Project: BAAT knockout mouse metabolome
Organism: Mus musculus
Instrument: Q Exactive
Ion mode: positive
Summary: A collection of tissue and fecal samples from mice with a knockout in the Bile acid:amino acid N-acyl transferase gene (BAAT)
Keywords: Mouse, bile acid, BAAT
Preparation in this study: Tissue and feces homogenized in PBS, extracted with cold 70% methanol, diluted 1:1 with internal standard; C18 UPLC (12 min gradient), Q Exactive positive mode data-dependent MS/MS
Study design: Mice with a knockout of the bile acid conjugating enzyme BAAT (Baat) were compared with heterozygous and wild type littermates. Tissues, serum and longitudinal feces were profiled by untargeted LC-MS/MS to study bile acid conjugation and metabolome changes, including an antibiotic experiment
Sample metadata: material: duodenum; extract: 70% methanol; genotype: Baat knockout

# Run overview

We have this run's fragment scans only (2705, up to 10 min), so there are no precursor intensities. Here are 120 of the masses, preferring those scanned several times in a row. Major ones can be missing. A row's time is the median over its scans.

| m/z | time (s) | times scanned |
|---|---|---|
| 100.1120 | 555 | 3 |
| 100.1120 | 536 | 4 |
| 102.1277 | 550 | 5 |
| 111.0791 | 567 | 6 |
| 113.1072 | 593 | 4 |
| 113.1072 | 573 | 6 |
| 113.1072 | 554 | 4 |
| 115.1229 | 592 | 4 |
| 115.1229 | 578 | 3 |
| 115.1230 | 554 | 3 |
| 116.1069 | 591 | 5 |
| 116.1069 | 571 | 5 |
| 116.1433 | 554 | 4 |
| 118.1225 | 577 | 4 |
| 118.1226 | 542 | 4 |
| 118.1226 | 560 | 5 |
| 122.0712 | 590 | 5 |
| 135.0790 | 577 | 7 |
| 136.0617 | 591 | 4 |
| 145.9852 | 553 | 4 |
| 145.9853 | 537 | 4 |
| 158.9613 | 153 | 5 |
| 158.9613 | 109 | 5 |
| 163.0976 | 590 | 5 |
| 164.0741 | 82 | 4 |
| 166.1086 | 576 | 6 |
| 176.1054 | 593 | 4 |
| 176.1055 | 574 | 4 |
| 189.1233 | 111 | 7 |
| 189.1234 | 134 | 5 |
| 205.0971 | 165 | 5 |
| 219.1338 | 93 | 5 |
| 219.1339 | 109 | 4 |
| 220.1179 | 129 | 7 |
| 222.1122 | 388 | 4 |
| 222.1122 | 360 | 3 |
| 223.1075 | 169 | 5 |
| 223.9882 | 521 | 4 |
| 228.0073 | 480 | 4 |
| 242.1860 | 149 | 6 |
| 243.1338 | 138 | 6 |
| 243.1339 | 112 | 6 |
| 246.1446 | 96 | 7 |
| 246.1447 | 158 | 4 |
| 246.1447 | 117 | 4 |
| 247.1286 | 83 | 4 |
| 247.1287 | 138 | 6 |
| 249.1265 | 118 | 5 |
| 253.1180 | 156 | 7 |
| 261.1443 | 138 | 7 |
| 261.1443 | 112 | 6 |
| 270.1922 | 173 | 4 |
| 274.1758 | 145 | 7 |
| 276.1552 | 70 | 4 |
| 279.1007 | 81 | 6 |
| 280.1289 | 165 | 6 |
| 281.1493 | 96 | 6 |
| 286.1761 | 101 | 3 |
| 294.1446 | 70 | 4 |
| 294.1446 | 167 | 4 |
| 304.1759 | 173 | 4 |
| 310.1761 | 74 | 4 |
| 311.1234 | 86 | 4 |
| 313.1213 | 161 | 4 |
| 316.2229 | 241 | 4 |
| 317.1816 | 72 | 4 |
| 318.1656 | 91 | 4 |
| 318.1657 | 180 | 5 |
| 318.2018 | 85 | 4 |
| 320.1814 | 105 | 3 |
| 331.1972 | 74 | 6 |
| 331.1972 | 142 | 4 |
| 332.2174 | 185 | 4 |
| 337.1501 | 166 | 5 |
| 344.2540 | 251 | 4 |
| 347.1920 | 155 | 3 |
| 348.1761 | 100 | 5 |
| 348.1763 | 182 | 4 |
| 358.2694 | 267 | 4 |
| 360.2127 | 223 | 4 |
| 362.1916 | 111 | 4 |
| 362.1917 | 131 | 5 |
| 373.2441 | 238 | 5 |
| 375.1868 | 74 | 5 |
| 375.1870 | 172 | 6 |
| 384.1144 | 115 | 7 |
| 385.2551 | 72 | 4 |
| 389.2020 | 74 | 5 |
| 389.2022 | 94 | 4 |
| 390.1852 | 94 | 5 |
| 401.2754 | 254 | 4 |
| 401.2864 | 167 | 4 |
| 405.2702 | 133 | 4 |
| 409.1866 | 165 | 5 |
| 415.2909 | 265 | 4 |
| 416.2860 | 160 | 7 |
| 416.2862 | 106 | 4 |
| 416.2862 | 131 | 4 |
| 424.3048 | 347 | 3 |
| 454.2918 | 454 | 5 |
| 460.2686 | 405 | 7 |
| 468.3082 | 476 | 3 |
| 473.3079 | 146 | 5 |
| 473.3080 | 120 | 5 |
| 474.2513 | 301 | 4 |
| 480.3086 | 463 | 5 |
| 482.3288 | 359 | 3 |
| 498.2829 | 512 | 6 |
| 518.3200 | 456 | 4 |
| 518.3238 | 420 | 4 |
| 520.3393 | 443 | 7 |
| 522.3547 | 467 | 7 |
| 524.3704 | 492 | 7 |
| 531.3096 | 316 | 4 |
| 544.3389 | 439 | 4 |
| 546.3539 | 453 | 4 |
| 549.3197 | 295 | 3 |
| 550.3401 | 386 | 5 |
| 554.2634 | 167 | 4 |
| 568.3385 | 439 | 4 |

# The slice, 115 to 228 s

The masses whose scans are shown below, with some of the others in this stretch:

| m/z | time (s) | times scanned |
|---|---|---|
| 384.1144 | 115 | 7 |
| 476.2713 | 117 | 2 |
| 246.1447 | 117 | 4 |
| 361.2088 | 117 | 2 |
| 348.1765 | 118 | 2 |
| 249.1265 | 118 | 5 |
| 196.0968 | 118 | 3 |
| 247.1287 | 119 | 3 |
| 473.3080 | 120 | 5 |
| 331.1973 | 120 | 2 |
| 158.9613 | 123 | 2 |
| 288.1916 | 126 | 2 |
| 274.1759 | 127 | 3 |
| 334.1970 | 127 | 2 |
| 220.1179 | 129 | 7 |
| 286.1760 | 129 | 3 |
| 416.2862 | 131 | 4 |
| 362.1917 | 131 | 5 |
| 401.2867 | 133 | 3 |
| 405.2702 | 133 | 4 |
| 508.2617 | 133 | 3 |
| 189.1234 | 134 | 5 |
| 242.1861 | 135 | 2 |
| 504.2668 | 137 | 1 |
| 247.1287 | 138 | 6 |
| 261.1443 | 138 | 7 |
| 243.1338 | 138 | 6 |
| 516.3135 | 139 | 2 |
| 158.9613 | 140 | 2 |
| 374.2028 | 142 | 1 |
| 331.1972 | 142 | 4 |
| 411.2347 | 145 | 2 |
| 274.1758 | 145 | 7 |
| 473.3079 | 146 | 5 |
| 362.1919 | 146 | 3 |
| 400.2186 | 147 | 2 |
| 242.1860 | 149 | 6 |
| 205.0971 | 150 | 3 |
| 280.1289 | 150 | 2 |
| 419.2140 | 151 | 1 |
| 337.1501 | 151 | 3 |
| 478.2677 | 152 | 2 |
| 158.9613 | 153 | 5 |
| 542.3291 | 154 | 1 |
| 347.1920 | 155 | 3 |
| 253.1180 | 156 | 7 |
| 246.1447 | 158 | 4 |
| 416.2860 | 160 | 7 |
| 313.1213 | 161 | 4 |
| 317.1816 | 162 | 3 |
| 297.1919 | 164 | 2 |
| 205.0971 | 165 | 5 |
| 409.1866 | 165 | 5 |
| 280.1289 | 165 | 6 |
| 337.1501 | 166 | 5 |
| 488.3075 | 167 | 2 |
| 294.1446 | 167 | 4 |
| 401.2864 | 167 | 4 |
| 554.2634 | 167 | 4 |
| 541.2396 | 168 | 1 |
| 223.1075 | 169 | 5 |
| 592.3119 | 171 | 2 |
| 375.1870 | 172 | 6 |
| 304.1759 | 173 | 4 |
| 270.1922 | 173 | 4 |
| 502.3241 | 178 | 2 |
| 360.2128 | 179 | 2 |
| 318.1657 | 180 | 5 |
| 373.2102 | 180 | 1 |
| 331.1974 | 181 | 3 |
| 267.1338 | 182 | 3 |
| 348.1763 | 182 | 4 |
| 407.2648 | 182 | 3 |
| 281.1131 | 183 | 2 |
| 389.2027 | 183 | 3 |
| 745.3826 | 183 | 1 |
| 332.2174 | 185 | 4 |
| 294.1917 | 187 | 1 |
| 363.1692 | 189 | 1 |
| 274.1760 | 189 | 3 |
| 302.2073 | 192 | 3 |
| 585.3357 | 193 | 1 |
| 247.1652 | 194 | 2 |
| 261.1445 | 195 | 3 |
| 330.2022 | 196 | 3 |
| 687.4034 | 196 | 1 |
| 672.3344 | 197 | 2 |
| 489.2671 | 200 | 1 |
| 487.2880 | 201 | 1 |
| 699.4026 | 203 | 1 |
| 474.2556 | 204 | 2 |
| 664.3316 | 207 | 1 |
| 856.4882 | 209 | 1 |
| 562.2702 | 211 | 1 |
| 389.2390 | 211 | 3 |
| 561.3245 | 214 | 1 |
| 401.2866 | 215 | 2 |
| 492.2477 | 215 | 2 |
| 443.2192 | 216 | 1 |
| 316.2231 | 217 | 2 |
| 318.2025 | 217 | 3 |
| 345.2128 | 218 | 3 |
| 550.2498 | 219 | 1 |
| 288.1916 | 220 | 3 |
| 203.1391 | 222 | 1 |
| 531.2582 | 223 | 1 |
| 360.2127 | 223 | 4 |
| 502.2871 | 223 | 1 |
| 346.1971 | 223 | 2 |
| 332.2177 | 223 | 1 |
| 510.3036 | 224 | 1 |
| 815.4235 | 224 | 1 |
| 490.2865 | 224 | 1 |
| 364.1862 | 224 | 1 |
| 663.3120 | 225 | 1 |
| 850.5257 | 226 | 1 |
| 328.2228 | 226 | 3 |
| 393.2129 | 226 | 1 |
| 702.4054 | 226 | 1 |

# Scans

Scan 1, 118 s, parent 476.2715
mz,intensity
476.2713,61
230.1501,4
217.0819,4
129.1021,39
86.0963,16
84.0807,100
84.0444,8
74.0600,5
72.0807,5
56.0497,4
Ion C20H38N5O8+, likely [M+H]+ of C20H37N5O8; structure open.
Annotated peaks:
- 476.2713: precursor
- 230.1501: C10H20N3O3+
- 217.0819: C8H13N2O5+
- 129.1021: C6H13N2O+
- 86.0963: C5H12N+
- 84.0807: C5H10N+
- 84.0444: C4H6NO+
- 74.0600: C3H8NO+
- 72.0807: C4H10N+

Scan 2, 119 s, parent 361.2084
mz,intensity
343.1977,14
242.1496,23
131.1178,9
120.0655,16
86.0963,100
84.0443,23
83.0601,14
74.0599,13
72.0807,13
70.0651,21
Ion C15H29N4O6+, likely [M+H]+ of C15H28N4O6; structure open.
Annotated peaks:
- 343.1977: C15H27N4O5+ (H2O lost)
- 242.1496: C11H20N3O3+ (C4H9NO3 lost)
- 131.1178: C6H15N2O+
- 120.0655: C4H10NO3+
- 86.0963: C5H12N+
- 84.0443: C4H6NO+
- 83.0601: C4H7N2+
- 74.0599: C3H8NO+
- 72.0807: C4H10N+
- 70.0651: C4H8N+
Candidates for C15H28N4O6 [M+H]+, with the chance of each:
- Ile-Gln-Thr, CCC(C)C(N)C(=O)NC(CCC(N)=O)C(=O)NC(C(=O)O)C(C)O (0.23)
- Leu-Gln-Thr, CC(C)CC(N)C(=O)NC(CCC(N)=O)C(=O)NC(C(=O)O)C(C)O (0.07)
- something else (0.70)

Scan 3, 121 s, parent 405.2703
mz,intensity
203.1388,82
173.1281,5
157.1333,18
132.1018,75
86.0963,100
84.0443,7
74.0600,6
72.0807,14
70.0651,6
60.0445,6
The ion is C18H37N4O6+.
Annotated peaks:
- 203.1388: C9H19N2O3+
- 173.1281: C8H17N2O2+
- 157.1333: C8H17N2O+
- 132.1018: C6H14NO2+
- 86.0963: C5H12N+
- 84.0443: C4H6NO+
- 74.0600: C3H8NO+
- 72.0807: C4H10N+
- 70.0651: C4H8N+
- 60.0445: C2H6NO+

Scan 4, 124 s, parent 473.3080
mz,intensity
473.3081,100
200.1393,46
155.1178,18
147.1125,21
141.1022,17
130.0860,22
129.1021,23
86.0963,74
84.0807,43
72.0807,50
Ion C21H41N6O6+, likely [M+H]+ of C21H40N6O6; structure open.
Annotated peaks:
- 473.3081: precursor
- 200.1393: C9H18N3O2+
- 155.1178: C8H15N2O+
- 147.1125: C6H15N2O2+
- 141.1022: C7H13N2O+
- 130.0860: C6H12NO2+
- 129.1021: C6H13N2O+
- 86.0963: C5H12N+
- 84.0807: C5H10N+
- 72.0807: C4H10N+
Candidates for C21H40N6O6 [M+H]+, with the chance of each:
- CC(C)CC(NC(=O)C(N)CC(N)=O)C(=O)NC(C(=O)NC(CCCCN)C(=O)O)C(C)C (in silico) (0.17)
- CCC(C)C(NC(=O)C(N)CC(N)=O)C(=O)NC(C(=O)NC(CCCCN)C(=O)O)C(C)C (in silico) (0.05)
- something else (0.78)

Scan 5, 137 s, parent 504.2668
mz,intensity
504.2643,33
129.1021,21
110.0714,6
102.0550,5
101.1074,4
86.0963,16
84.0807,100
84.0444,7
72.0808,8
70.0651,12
The ion is C21H38N5O9+. Likely class: Polypeptides.
Annotated peaks:
- 504.2643: precursor
- 129.1021: C6H13N2O+
- 110.0714: C5H8N3+
- 102.0550: C4H8NO2+
- 101.1074: C5H13N2+
- 86.0963: C5H12N+
- 84.0807: C5H10N+
- 84.0444: C4H6NO+
- 72.0808: C4H10N+
- 70.0651: C4H8N+

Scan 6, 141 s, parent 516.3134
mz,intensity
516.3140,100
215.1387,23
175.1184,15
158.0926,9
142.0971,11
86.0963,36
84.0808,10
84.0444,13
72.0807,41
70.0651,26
Ion C22H42N7O7+, likely [M+H]+ of C22H41N7O7; structure open.
Annotated peaks:
- 516.3140: precursor
- 215.1387: C10H19N2O3+
- 175.1184: C6H15N4O2+
- 158.0926: C6H12N3O2+
- 142.0971: C6H12N3O+
- 86.0963: C5H12N+
- 84.0808: C5H10N+
- 84.0444: C4H6NO+
- 72.0807: C4H10N+
- 70.0651: C4H8N+
Candidates for C22H41N7O7 [M+H]+, with the chance of each:
- CCC(C)C(NC(=O)C(N)CCC(=O)O)C(=O)NC(C(=O)NC(CCCNC(=N)N)C(=O)O)C(C)C (in silico) (0.09)
- CC(C)CC(NC(=O)C(N)CCC(=O)O)C(=O)NC(C(=O)NC(CCCNC(=N)N)C(=O)O)C(C)C (in silico) (0.03)
- something else (0.88)

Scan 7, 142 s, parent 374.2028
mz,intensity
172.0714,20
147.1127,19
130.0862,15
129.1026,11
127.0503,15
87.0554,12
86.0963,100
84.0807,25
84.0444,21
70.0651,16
Ion C15H28N5O6+, likely [M+H]+ of C15H27N5O6; structure open.
Annotated peaks:
- 172.0714: C6H10N3O3+
- 147.1127: C6H15N2O2+
- 130.0862: C6H12NO2+
- 129.1026: C6H13N2O+
- 127.0503: C5H7N2O2+
- 87.0554: C3H7N2O+
- 86.0963: C5H12N+
- 84.0807: C5H10N+
- 84.0444: C4H6NO+
- 70.0651: C4H8N+

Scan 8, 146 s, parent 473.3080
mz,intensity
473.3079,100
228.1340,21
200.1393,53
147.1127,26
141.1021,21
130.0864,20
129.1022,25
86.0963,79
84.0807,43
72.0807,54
Ion C21H41N6O6+, likely [M+H]+ of C21H40N6O6; structure open. Likely class: Polypeptides.
Annotated peaks:
- 473.3079: precursor
- 228.1340: C10H18N3O3+
- 200.1393: C9H18N3O2+
- 147.1127: C6H15N2O2+
- 141.1021: C7H13N2O+
- 130.0864: C6H12NO2+
- 129.1022: C6H13N2O+
- 86.0963: C5H12N+
- 84.0807: C5H10N+
- 72.0807: C4H10N+
Candidates for C21H40N6O6 [M+H]+, with the chance of each:
- CC(C)CC(NC(=O)C(N)CC(N)=O)C(=O)NC(C(=O)NC(CCCCN)C(=O)O)C(C)C (in silico) (0.17)
- CCC(C)C(NC(=O)C(N)CC(N)=O)C(=O)NC(C(=O)NC(CCCCN)C(=O)O)C(C)C (in silico) (0.05)
- something else (0.78)

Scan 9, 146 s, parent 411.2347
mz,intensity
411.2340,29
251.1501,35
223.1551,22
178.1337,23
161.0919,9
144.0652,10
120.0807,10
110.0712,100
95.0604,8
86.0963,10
Ion C18H31N6O5+, likely [M+H]+ of C18H30N6O5; structure open. Likely class: Polypeptides.
Annotated peaks:
- 411.2340: precursor
- 251.1501: C12H19N4O2+ (C6H12N2O3 lost)
- 223.1551: C11H19N4O+ (C7H12N2O4 lost)
- 178.1337: C10H16N3+
- 161.0919: C6H13N2O3+
- 144.0652: C6H10NO3+
- 120.0807: C8H10N+
- 110.0712: C5H8N3+
- 95.0604: C5H7N2+
- 86.0963: C5H12N+
Candidates for C18H30N6O5 [M+H]+, with the chance of each:
- CCC(C)C(NC(=O)C(N)Cc1cnc[nH]1)C(=O)NC(CCC(N)=O)C(=O)OC (in silico) (0.07)
- COC(=O)C(CCC(N)=O)NC(=O)C(CC(C)C)NC(=O)C(N)Cc1cnc[nH]1 (in silico) (0.06)
- something else (0.87)

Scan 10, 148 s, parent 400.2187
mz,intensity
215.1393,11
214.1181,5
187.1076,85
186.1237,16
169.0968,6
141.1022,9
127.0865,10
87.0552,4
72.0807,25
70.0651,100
Ion C17H30N5O6+, likely [M+H]+ of C17H29N5O6; structure open.
Annotated peaks:
- 215.1393: C10H19N2O3+ (C7H11N3O3 lost)
- 214.1181: C9H16N3O3+ (C8H14N2O3 lost)
- 187.1076: C8H15N2O3+
- 186.1237: C8H16N3O2+
- 169.0968: C8H13N2O2+
- 141.1022: C7H13N2O+
- 127.0865: C6H11N2O+
- 87.0552: C3H7N2O+
- 72.0807: C4H10N+
- 70.0651: C4H8N+
Candidates for C17H29N5O6 [M+H]+, with the chance of each:
- CC(NC(=O)C1CCCN1C(=O)C(NC(=O)C(N)CC(N)=O)C(C)C)C(=O)O (in silico) (0.18)
- something else (0.82)

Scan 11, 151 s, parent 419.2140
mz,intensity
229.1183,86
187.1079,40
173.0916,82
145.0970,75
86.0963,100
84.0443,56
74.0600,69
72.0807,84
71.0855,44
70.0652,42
Ion C17H31N4O8+, likely [M+H]+ of C17H30N4O8; structure open.
Annotated peaks:
- 229.1183: C10H17N2O4+ (C7H14N2O4 lost)
- 187.1079: C8H15N2O3+
- 173.0916: C7H13N2O3+
- 145.0970: C6H13N2O2+
- 86.0963: C5H12N+
- 84.0443: C4H6NO+
- 74.0600: C3H8NO+
- 72.0807: C4H10N+
- 71.0855: C5H11+
- 70.0652: C4H8N+
Candidates for C17H30N4O8 [M+H]+, with the chance of each:
- CC(NC(=O)C(N)C(C)O)C(=O)NC(CCC(=O)O)C(=O)NC(C(=O)O)C(C)C (in silico) (0.10)
- something else (0.90)

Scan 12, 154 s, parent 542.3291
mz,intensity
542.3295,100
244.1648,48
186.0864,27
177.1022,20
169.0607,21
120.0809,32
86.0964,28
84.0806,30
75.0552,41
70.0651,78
Ion C24H44N7O7+, likely [M+H]+ of C24H43N7O7; structure open. Likely class: Polypeptides.
Annotated peaks:
- 542.3295: precursor
- 244.1648: C11H22N3O3+
- 186.0864: C7H12N3O3+
- 177.1022: C10H13N2O+
- 169.0607: C7H9N2O3+
- 120.0809: C8H10N+
- 86.0964: C5H12N+
- 84.0806: C5H10N+
- 75.0552: C2H7N2O+
- 70.0651: C4H8N+

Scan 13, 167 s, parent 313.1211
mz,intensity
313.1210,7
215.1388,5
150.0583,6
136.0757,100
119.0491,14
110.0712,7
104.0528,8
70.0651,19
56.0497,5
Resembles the [M+H]+ spectrum of H-Phe-Met-OH (CSCCC(NC(=O)C(N)Cc1ccccc1)C(=O)O, m/z 297.1267); the precursor differs by +O. 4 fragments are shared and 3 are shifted. Likely C14H20N2O4S, observed as [M+H]+. The formula is firmer than the structure.
Annotated peaks:
- 313.1210: precursor
- 150.0583: C5H12NO2S+ (C9H9NO2 lost)
- 136.0757: C8H10NO+ (C6H11NO3S lost)
- 119.0491: C8H7O+ (C6H14N2O3S lost)
- 104.0528: C4H10NS+
- 70.0651: C4H8N+
- 56.0497: C3H6N+

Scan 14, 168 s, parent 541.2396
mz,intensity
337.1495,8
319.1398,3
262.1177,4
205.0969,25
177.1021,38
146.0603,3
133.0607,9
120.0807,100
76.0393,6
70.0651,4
Ion C26H33N6O7+, likely [M+H]+ of C26H32N6O7; structure open.
Annotated peaks:
- 337.1495: C15H21N4O5+
- 205.0969: C11H13N2O2+
- 177.1021: C10H13N2O+
- 133.0607: C4H9N2O3+
- 120.0807: C8H10N+
- 76.0393: C2H6NO2+
- 70.0651: C4H8N+
Candidates for C26H32N6O7 [M+H]+, with the chance of each:
- NCC(=O)NC(Cc1ccccc1)C(=O)NCC(=O)NC(Cc1ccccc1)C(=O)NCC(=O)NCC(=O)O (in silico) (0.16)
- NC(Cc1ccccc1)C(=O)NCC(=O)NCC(=O)NC(Cc1ccccc1)C(=O)NCC(=O)NCC(=O)O (in silico) (0.03)
- NCC(=O)NC(Cc1ccccc1)C(=O)NCC(=O)NCC(=O)NC(Cc1ccccc1)C(=O)NCC(=O)O (in silico) (0.03)
- something else (0.78)

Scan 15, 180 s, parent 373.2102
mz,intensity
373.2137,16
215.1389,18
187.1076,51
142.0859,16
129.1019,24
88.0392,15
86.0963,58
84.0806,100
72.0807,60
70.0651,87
Possibly a dimer of the ion at 187.1076. Low-mass fragments fit 142.0859 C7H12NO2+, 129.1019 C6H13N2O+, 88.0392 C3H6NO2+, 86.0963 C5H12N+, 84.0806 C5H10N+, 72.0807 C4H10N+, 70.0651 C4H8N+. Formula: undetermined. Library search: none.

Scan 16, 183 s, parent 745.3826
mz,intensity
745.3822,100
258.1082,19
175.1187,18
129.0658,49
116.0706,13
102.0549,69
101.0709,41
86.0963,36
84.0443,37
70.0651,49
Ion C30H53N10O12+, likely [M+H]+ of C30H52N10O12; structure open.
Annotated peaks:
- 745.3822: precursor
- 258.1082: C10H16N3O5+
- 175.1187: C6H15N4O2+
- 129.0658: C5H9N2O2+
- 116.0706: C5H10NO2+
- 102.0549: C4H8NO2+
- 101.0709: C4H9N2O+
- 86.0963: C5H12N+
- 84.0443: C4H6NO+
- 70.0651: C4H8N+

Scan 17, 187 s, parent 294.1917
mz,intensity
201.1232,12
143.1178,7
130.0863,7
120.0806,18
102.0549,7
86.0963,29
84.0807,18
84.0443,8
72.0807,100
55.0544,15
Low-mass fragments fit 143.1178 C7H15N2O+, 130.0863 C6H12NO2+, 102.0549 C4H8NO2+, 86.0963 C5H12N+, 84.0807 C5H10N+, 84.0443 C4H6NO+, 72.0807 C4H10N+, 55.0544 C4H7+. Tentative formulas, best first: C14H24N5O2+, score 0.21. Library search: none.

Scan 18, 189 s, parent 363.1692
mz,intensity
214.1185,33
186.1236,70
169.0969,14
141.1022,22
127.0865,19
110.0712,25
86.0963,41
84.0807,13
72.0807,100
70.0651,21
Tentatively Asn-Val-Met, CSCCC(NC(=O)C(NC(=O)C(N)CC(N)=O)C(C)C)C(=O)O or a related isomer (C14H26N4O5S, [M+H]+).
Annotated peaks:
- 214.1185: C9H16N3O3+ (C5H11NO2S lost)
- 186.1236: C8H16N3O2+ (C6H11NO3S lost)
- 169.0969: C8H13N2O2+ (C6H14N2O3S lost)
- 141.1022: C7H13N2O+
- 127.0865: C6H11N2O+
- 110.0712: C5H8N3+
- 86.0963: C5H12N+
- 84.0807: C5H10N+
- 72.0807: C4H10N+
- 70.0651: C4H8N+

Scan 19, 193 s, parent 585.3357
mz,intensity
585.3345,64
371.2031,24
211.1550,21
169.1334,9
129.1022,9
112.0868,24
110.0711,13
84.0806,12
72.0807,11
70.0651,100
Ion C25H45N8O8+, likely [M+H]+ of C25H44N8O8; structure open. Likely class: Polypeptides.
Annotated peaks:
- 585.3345: precursor
- 371.2031: C15H27N6O5+
- 211.1550: C10H19N4O+
- 169.1334: C9H17N2O+
- 129.1022: C6H13N2O+
- 112.0868: C5H10N3+
- 110.0711: C5H8N3+
- 84.0806: C5H10N+
- 72.0807: C4H10N+
- 70.0651: C4H8N+

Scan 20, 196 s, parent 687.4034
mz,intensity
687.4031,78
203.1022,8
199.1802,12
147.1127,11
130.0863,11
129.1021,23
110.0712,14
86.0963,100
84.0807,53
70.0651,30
Ion formula probably C30H55N8O10+. This scan alone may not settle the call.
Annotated peaks:
- 687.4031: precursor
- 203.1022: C8H15N2O4+
- 199.1802: C11H23N2O+
- 147.1127: C6H15N2O2+
- 130.0863: C6H12NO2+
- 129.1021: C6H13N2O+
- 110.0712: C5H8N3+
- 86.0963: C5H12N+
- 84.0807: C5H10N+
- 70.0651: C4H8N+

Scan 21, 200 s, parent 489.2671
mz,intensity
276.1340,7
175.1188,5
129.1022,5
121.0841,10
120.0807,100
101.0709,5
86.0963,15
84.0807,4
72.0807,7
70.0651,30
Low-mass fragments fit 120.0807 C8H10N+, 86.0963 C5H12N+, 72.0807 C4H10N+, 70.0651 C4H8N+. Formula: undetermined. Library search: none.

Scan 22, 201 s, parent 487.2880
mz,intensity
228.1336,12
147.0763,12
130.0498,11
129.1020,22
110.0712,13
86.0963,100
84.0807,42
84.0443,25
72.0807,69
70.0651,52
Ion formula probably C21H39N6O7+. This ion alone may not settle the call.
Annotated peaks:
- 228.1336: C10H18N3O3+
- 147.0763: C5H11N2O3+
- 130.0498: C5H8NO3+
- 129.1020: C6H13N2O+
- 110.0712: C5H8N3+
- 86.0963: C5H12N+
- 84.0807: C5H10N+
- 84.0443: C4H6NO+
- 72.0807: C4H10N+
- 70.0651: C4H8N+

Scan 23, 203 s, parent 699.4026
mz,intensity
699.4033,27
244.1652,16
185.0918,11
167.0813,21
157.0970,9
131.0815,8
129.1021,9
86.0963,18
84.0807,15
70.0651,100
Ion formula probably C31H55N8O10+.
Annotated peaks:
- 699.4033: precursor
- 244.1652: C11H22N3O3+
- 185.0918: C8H13N2O3+
- 167.0813: C8H11N2O2+
- 157.0970: C7H13N2O2+
- 131.0815: C5H11N2O2+
- 129.1021: C6H13N2O+
- 86.0963: C5H12N+
- 84.0807: C5H10N+
- 70.0651: C4H8N+

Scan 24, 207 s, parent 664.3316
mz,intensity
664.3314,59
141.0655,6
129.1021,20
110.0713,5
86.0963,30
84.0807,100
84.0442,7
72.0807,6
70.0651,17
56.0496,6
Low-mass fragments fit 141.0655 C6H9N2O2+, 129.1021 C6H13N2O+, 110.0713 C5H8N3+, 86.0963 C5H12N+, 84.0807 C5H10N+, 84.0442 C4H6NO+, 72.0807 C4H10N+, 70.0651 C4H8N+, 56.0496 C3H6N+. Formula: undetermined. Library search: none.

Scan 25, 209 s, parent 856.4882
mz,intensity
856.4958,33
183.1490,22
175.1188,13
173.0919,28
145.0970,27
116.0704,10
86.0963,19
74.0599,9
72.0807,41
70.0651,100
Low-mass fragments fit 173.0919 C7H13N2O3+, 145.0970 C6H13N2O2+, 116.0704 C5H10NO2+, 86.0963 C5H12N+, 74.0599 C3H8NO+, 72.0807 C4H10N+, 70.0651 C4H8N+. Formula: undetermined. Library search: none.

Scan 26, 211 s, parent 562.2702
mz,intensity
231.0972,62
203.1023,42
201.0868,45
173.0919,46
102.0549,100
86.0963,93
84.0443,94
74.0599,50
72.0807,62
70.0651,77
Ion C23H40N5O11+, likely [M+H]+ of C23H39N5O11; structure open.
Annotated peaks:
- 231.0972: C9H15N2O5+
- 203.1023: C8H15N2O4+
- 201.0868: C8H13N2O4+
- 173.0919: C7H13N2O3+
- 102.0549: C4H8NO2+
- 86.0963: C5H12N+
- 84.0443: C4H6NO+
- 74.0599: C3H8NO+
- 72.0807: C4H10N+
- 70.0651: C4H8N+

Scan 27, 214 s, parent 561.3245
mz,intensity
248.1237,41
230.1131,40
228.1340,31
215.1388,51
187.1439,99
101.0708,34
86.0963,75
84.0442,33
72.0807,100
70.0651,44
Ion C24H45N6O9+, likely [M+H]+ of C24H44N6O9; structure open.
Annotated peaks:
- 248.1237: C9H18N3O5+
- 230.1131: C9H16N3O4+
- 228.1340: C10H18N3O3+
- 215.1388: C10H19N2O3+
- 187.1439: C9H19N2O2+
- 101.0708: C4H9N2O+
- 86.0963: C5H12N+
- 84.0442: C4H6NO+
- 72.0807: C4H10N+
- 70.0651: C4H8N+

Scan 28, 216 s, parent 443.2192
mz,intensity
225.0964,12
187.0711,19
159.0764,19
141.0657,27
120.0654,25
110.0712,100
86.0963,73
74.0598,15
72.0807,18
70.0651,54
Low-mass fragments fit 159.0764 C6H11N2O3+, 141.0657 C6H9N2O2+, 120.0654 C4H10NO3+, 110.0712 C5H8N3+, 86.0963 C5H12N+, 74.0598 C3H8NO+, 72.0807 C4H10N+, 70.0651 C4H8N+. Formula: undetermined. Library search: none.

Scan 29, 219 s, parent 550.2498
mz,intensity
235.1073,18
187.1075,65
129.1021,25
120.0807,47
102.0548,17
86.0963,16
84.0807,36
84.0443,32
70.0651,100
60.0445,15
Ion C25H36N5O9+, likely [M+H]+ of C25H35N5O9; structure open. Likely class: Polypeptides.
Annotated peaks:
- 235.1073: C12H15N2O3+
- 187.1075: C8H15N2O3+
- 129.1021: C6H13N2O+
- 120.0807: C8H10N+
- 102.0548: C4H8NO2+
- 86.0963: C5H12N+
- 84.0807: C5H10N+
- 84.0443: C4H6NO+
- 70.0651: C4H8N+
- 60.0445: C2H6NO+
Candidates for C25H35N5O9 [M+H]+, with the chance of each:
- CC(NC(=O)C1CCCN1C(=O)C(NC(=O)C(Cc1ccccc1)NC(=O)C(N)CC(=O)O)C(C)O)C(=O)O (in silico) (0.19)
- something else (0.81)

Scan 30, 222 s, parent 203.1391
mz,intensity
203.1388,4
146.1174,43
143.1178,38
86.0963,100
Tentatively methyl (2S)-2-[(2-aminoacetyl)amino]-4-methylpentanoate, COC(=O)C(CC(C)C)NC(=O)CN or a related isomer (C9H18N2O3, [M+H]+).
Annotated peaks:
- 203.1388: precursor
- 146.1174: C7H16NO2+ (C2H3NO lost)
- 143.1178: C7H15N2O+ (C2H4O2 lost)
- 86.0963: C5H12N+ (C4H7NO3 lost)

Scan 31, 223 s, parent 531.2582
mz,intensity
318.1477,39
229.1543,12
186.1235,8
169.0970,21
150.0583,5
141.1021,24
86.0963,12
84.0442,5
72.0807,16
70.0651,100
Ion formula probably C22H39N6O7S+.
Annotated peaks:
- 229.1543: C11H21N2O3+
- 186.1235: C8H16N3O2+
- 169.0970: C8H13N2O2+
- 150.0583: C5H12NO2S+
- 141.1021: C7H13N2O+
- 86.0963: C5H12N+
- 84.0442: C4H6NO+
- 72.0807: C4H10N+
- 70.0651: C4H8N+
Candidates for C22H38N6O7S [M+H]+, with the chance of each:
- CSCCC(NC(=O)C(C)NC(=O)C1CCCN1C(=O)C(NC(=O)C(N)CC(N)=O)C(C)C)C(=O)O (in silico) (0.17)
- something else (0.83)

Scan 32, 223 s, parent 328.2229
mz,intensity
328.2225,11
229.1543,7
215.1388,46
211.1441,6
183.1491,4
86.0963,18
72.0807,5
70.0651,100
Ion C16H30N3O4+, likely [M+H]+ of C16H29N3O4; structure open.
Annotated peaks:
- 328.2225: precursor
- 229.1543: C11H21N2O3+ (C5H9NO lost)
- 215.1388: C10H19N2O3+ (C6H11NO lost)
- 211.1441: C11H19N2O2+ (C5H11NO2 lost)
- 86.0963: C5H12N+
- 72.0807: C4H10N+
- 70.0651: C4H8N+
Candidates for C16H29N3O4 [M+H]+, with the chance of each:
- Ile-Pro-Val, CCC(C)C(N)C(=O)N1CCCC1C(=O)NC(C(=O)O)C(C)C (0.28)
- Leu-Pro-Val, CC(C)CC(N)C(=O)N1CCCC1C(=O)NC(C(=O)O)C(C)C (0.10)
- CCC(C)C(NC(=O)C1CCCN1C(=O)C(N)C(C)C)C(=O)O (0.03)
- something else (0.59)

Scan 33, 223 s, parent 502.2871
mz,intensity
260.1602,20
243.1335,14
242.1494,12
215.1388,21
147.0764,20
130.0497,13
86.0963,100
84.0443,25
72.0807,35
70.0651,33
Ion formula probably C22H40N5O8+.
Annotated peaks:
- 260.1602: C11H22N3O4+
- 243.1335: C11H19N2O4+
- 242.1494: C11H20N3O3+
- 215.1388: C10H19N2O3+
- 147.0764: C5H11N2O3+
- 130.0497: C5H8NO3+
- 86.0963: C5H12N+
- 84.0443: C4H6NO+
- 72.0807: C4H10N+
- 70.0651: C4H8N+

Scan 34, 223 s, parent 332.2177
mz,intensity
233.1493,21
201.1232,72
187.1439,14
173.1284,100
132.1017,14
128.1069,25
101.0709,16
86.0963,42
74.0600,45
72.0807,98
Ion C15H30N3O5+, likely [M+H]+ of C15H29N3O5; structure open.
Annotated peaks:
- 233.1493: C10H21N2O4+ (C5H9NO lost)
- 201.1232: C9H17N2O3+ (C6H13NO2 lost)
- 187.1439: C9H19N2O2+ (C6H11NO3 lost)
- 173.1284: C8H17N2O2+ (C7H13NO3 lost)
- 132.1017: C6H14NO2+
- 128.1069: C7H14NO+
- 101.0709: C4H9N2O+
- 86.0963: C5H12N+
- 74.0600: C3H8NO+
- 72.0807: C4H10N+
Candidates for C15H29N3O5 [M+H]+, with the chance of each:
- Thr-Val-Leu, CC(C)CC(NC(=O)C(NC(=O)C(N)C(C)O)C(C)C)C(=O)O (0.20)
- Thr-Val-Ile, CCC(C)C(NC(=O)C(NC(=O)C(N)C(C)O)C(C)C)C(=O)O (0.14)
- something else (0.66)

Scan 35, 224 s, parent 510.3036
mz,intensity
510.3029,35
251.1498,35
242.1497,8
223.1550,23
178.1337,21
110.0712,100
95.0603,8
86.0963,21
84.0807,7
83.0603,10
Ion C23H40N7O6+, likely [M+H]+ of C23H39N7O6; structure open.
Annotated peaks:
- 510.3029: precursor
- 251.1498: C12H19N4O2+
- 242.1497: C11H20N3O3+
- 223.1550: C11H19N4O+
- 178.1337: C10H16N3+
- 110.0712: C5H8N3+
- 95.0603: C5H7N2+
- 86.0963: C5H12N+
- 84.0807: C5H10N+
- 83.0603: C4H7N2+

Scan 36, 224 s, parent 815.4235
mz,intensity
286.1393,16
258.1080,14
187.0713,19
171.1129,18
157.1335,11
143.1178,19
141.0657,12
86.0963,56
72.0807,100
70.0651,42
Ion formula probably C34H59N10O13+.
Annotated peaks:
- 286.1393: C12H20N3O5+
- 258.1080: C10H16N3O5+
- 187.0713: C7H11N2O4+
- 171.1129: C8H15N2O2+
- 157.1335: C8H17N2O+
- 143.1178: C7H15N2O+
- 141.0657: C6H9N2O2+
- 86.0963: C5H12N+
- 72.0807: C4H10N+
- 70.0651: C4H8N+

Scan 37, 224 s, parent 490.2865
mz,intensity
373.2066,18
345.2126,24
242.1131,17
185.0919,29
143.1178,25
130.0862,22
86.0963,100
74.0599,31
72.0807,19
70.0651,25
Ion C21H40N5O8+, likely [M+H]+ of C21H39N5O8; structure open.
Annotated peaks:
- 373.2066: C16H29N4O6+ (C5H11NO2 lost)
- 345.2126: C15H29N4O5+ (C6H11NO3 lost)
- 242.1131: C10H16N3O4+
- 185.0919: C8H13N2O3+
- 143.1178: C7H15N2O+
- 130.0862: C6H12NO2+
- 86.0963: C5H12N+
- 74.0599: C3H8NO+
- 72.0807: C4H10N+
- 70.0651: C4H8N+

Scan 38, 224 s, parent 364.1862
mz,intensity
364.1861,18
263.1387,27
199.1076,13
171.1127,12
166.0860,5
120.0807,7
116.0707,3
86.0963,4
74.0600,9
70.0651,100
[M+H]+ of C18H25N3O5; probably Thr-Pro-Phe, CC(O)C(N)C(=O)N1CCCC1C(=O)NC(Cc1ccccc1)C(=O)O or a near isomer.
Annotated peaks:
- 364.1861: precursor
- 263.1387: C14H19N2O3+ (C4H7NO2 lost)
- 199.1076: C9H15N2O3+ (C9H11NO2 lost)
- 171.1127: C8H15N2O2+ (C10H11NO3 lost)
- 166.0860: C9H12NO2+ (C9H14N2O3 lost)
- 120.0807: C8H10N+
- 86.0963: C5H12N+
- 74.0600: C3H8NO+
- 70.0651: C4H8N+

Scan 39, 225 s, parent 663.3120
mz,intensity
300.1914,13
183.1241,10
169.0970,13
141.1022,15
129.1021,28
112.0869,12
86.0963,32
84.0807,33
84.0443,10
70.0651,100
Low-mass fragments fit 169.0970 C8H13N2O2+, 141.1022 C7H13N2O+, 129.1021 C6H13N2O+, 112.0869 C5H10N3+, 86.0963 C5H12N+, 84.0807 C5H10N+, 84.0443 C4H6NO+, 70.0651 C4H8N+. Formula: undetermined. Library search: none.

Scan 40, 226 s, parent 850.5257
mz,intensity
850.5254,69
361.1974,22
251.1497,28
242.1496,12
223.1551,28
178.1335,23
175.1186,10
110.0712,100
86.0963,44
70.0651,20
Low-mass fragments fit 110.0712 C5H8N3+, 86.0963 C5H12N+, 70.0651 C4H8N+. Formula: undetermined. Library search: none.

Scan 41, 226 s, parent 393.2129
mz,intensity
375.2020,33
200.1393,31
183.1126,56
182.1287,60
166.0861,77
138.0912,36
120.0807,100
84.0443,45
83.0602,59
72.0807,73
Tentatively Gln-Val-Phe, CC(C)C(NC(=O)C(N)CCC(N)=O)C(=O)NC(Cc1ccccc1)C(=O)O or a related isomer (C19H28N4O5, [M+H]+).
Annotated peaks:
- 375.2020: C19H27N4O4+ (H2O lost)
- 200.1393: C9H18N3O2+ (C10H11NO3 lost)
- 183.1126: C9H15N2O2+
- 182.1287: C9H16N3O+
- 166.0861: C9H12NO2+
- 138.0912: C8H12NO+
- 120.0807: C8H10N+
- 84.0443: C4H6NO+
- 83.0602: C4H7N2+
- 72.0807: C4H10N+

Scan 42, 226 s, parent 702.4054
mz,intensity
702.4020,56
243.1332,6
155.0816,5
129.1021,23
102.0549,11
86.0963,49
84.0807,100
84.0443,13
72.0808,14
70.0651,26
Low-mass fragments fit 129.1021 C6H13N2O+, 102.0549 C4H8NO2+, 86.0963 C5H12N+, 84.0807 C5H10N+, 84.0443 C4H6NO+, 72.0808 C4H10N+, 70.0651 C4H8N+. Formula: undetermined. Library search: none.

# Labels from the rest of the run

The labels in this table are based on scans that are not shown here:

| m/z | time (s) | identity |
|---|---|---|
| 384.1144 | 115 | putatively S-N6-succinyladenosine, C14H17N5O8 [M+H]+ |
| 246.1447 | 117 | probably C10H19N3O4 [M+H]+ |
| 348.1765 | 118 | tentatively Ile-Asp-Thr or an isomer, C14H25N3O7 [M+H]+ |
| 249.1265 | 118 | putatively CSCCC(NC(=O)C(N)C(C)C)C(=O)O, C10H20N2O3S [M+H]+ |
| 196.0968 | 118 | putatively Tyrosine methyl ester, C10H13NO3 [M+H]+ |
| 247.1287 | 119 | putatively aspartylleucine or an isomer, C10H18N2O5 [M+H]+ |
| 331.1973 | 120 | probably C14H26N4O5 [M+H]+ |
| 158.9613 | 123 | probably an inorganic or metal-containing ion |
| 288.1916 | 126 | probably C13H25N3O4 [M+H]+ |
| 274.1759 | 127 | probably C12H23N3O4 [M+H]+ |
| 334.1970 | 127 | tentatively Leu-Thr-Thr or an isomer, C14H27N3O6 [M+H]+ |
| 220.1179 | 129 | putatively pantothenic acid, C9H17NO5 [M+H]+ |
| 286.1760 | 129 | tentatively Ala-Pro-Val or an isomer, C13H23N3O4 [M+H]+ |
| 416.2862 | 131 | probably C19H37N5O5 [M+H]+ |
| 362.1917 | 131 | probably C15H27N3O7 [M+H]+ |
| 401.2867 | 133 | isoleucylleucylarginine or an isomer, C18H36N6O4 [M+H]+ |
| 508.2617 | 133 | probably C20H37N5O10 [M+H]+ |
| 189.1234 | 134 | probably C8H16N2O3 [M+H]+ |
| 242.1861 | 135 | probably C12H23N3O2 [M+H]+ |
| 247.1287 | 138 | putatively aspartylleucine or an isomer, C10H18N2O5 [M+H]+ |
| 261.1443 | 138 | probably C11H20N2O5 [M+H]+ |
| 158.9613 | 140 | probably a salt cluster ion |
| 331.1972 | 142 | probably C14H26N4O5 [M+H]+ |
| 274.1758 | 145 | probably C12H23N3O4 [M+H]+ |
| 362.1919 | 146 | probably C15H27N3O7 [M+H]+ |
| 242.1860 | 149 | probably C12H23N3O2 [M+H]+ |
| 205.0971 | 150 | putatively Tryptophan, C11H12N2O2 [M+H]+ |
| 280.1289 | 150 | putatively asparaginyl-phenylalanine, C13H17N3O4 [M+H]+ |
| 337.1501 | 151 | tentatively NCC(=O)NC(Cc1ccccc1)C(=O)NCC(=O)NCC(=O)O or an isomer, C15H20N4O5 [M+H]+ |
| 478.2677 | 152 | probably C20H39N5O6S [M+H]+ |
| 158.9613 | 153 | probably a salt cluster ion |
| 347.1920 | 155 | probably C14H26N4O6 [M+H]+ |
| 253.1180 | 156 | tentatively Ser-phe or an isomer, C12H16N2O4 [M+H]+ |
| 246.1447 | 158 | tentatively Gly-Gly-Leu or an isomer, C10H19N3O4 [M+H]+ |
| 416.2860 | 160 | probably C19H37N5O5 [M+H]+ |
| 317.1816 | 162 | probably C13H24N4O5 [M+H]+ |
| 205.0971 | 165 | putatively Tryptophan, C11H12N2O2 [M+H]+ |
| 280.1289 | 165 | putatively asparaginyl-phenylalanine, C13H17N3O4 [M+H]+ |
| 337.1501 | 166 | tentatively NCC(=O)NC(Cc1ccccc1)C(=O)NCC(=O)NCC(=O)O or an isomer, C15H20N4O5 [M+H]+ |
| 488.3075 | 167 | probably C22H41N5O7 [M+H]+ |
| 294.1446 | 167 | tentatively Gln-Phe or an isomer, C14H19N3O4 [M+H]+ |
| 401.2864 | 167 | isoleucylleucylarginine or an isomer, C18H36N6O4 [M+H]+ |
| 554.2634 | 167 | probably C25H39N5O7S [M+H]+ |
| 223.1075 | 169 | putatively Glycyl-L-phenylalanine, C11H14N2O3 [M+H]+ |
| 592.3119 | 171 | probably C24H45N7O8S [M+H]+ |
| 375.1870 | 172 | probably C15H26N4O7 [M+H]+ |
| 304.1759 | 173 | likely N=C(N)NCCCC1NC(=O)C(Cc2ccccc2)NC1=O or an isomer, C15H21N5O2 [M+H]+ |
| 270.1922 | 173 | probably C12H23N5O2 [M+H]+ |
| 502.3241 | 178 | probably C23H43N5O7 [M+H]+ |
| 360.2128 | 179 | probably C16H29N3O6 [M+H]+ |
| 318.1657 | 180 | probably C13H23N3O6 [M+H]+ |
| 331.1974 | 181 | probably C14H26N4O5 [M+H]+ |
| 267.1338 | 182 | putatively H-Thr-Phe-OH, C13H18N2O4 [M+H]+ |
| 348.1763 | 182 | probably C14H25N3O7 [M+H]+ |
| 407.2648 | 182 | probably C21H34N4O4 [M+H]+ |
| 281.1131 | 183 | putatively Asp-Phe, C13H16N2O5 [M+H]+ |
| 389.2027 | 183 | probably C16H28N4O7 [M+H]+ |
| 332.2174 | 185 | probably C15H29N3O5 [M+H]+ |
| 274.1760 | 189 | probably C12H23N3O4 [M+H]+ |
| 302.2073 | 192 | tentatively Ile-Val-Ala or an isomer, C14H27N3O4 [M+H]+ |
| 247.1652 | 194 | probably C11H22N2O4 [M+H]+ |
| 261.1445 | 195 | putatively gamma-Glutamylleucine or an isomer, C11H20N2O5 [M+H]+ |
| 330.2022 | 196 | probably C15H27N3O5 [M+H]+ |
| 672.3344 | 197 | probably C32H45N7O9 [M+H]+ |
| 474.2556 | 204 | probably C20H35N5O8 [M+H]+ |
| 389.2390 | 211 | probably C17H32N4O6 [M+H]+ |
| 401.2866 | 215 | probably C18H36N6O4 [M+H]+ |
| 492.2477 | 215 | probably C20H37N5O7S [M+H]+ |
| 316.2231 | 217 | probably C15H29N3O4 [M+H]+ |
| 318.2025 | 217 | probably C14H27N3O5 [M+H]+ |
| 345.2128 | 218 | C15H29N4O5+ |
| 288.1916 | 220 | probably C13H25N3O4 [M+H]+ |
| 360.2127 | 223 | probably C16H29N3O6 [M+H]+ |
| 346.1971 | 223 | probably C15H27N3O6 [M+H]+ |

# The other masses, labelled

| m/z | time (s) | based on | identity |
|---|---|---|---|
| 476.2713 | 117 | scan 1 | probably C20H37N5O8 [M+H]+ |
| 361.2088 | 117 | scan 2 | probably C15H28N4O6 [M+H]+ |
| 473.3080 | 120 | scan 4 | probably C21H40N6O6 [M+H]+ |
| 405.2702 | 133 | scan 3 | C18H37N4O6+ |
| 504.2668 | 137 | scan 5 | C21H38N5O9+ |
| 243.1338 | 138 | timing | probably [M+H-H2O]+ of the molecule that gives 261.1443 (C11H20N2O5) |
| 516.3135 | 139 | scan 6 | probably C22H41N7O7 [M+H]+ |
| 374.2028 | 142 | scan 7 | probably C15H27N5O6 [M+H]+ |
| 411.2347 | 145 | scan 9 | probably C18H30N6O5 [M+H]+ |
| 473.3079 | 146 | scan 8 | probably C21H40N6O6 [M+H]+ |
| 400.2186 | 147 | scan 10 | probably C17H29N5O6 [M+H]+ |
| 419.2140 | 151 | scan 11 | probably C17H30N4O8 [M+H]+ |
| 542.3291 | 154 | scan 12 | probably C24H43N7O7 [M+H]+ |
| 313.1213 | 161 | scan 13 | probably C14H20N2O4S [M+H]+ |
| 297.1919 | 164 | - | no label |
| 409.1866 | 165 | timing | probably [2M+H]+ of the molecule that gives 205.0971 (putatively Tryptophan) |
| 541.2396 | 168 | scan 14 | probably C26H32N6O7 [M+H]+ |
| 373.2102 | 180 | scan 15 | no label |
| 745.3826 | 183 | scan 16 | probably C30H52N10O12 [M+H]+ |
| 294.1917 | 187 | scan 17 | no label |
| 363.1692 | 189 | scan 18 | tentatively Asn-Val-Met or an isomer, C14H26N4O5S [M+H]+ |
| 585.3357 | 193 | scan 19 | probably C25H44N8O8 [M+H]+ |
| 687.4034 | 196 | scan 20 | tentatively C30H55N8O10+ |
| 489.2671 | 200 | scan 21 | no label |
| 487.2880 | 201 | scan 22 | tentatively C21H39N6O7+ |
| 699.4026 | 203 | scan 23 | tentatively C31H55N8O10+ |
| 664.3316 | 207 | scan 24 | no label |
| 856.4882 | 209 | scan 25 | no label |
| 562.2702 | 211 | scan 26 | probably C23H39N5O11 [M+H]+ |
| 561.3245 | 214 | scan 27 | probably C24H44N6O9 [M+H]+ |
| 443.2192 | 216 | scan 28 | no label |
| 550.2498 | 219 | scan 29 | probably C25H35N5O9 [M+H]+ |
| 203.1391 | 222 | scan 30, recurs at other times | tentatively methyl (2S)-2-[(2-aminoacetyl)amino]-4-methylpentanoate or an isomer, C9H18N2O3 [M+H]+ (perhaps background, or a peak's tail) |
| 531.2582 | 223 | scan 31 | tentatively C22H39N6O7S+ |
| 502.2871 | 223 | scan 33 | tentatively C22H40N5O8+ |
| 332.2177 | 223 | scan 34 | probably C15H29N3O5 [M+H]+ |
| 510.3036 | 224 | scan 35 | probably C23H39N7O6 [M+H]+ |
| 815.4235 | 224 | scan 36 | tentatively C34H59N10O13+ |
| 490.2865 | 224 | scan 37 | probably C21H39N5O8 [M+H]+ |
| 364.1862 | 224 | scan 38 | likely Thr-Pro-Phe or an isomer, C18H25N3O5 [M+H]+ |
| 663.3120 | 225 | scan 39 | no label |
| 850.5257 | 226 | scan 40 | no label |
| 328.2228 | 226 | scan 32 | probably C16H29N3O4 [M+H]+ |
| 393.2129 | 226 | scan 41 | tentatively Gln-Val-Phe or an isomer, C19H28N4O5 [M+H]+ |
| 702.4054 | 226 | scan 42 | no label |

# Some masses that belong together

- At 138 s, 2 masses probably come from one molecule, C11H20N2O5: 261.1443 [M+H]+ and 243.1338 [M+H-H2O]+.
- At 165 s, 2 masses probably come from one molecule, putatively Tryptophan (C11H12N2O2): 205.0971 [M+H]+ and 409.1866 [2M+H]+.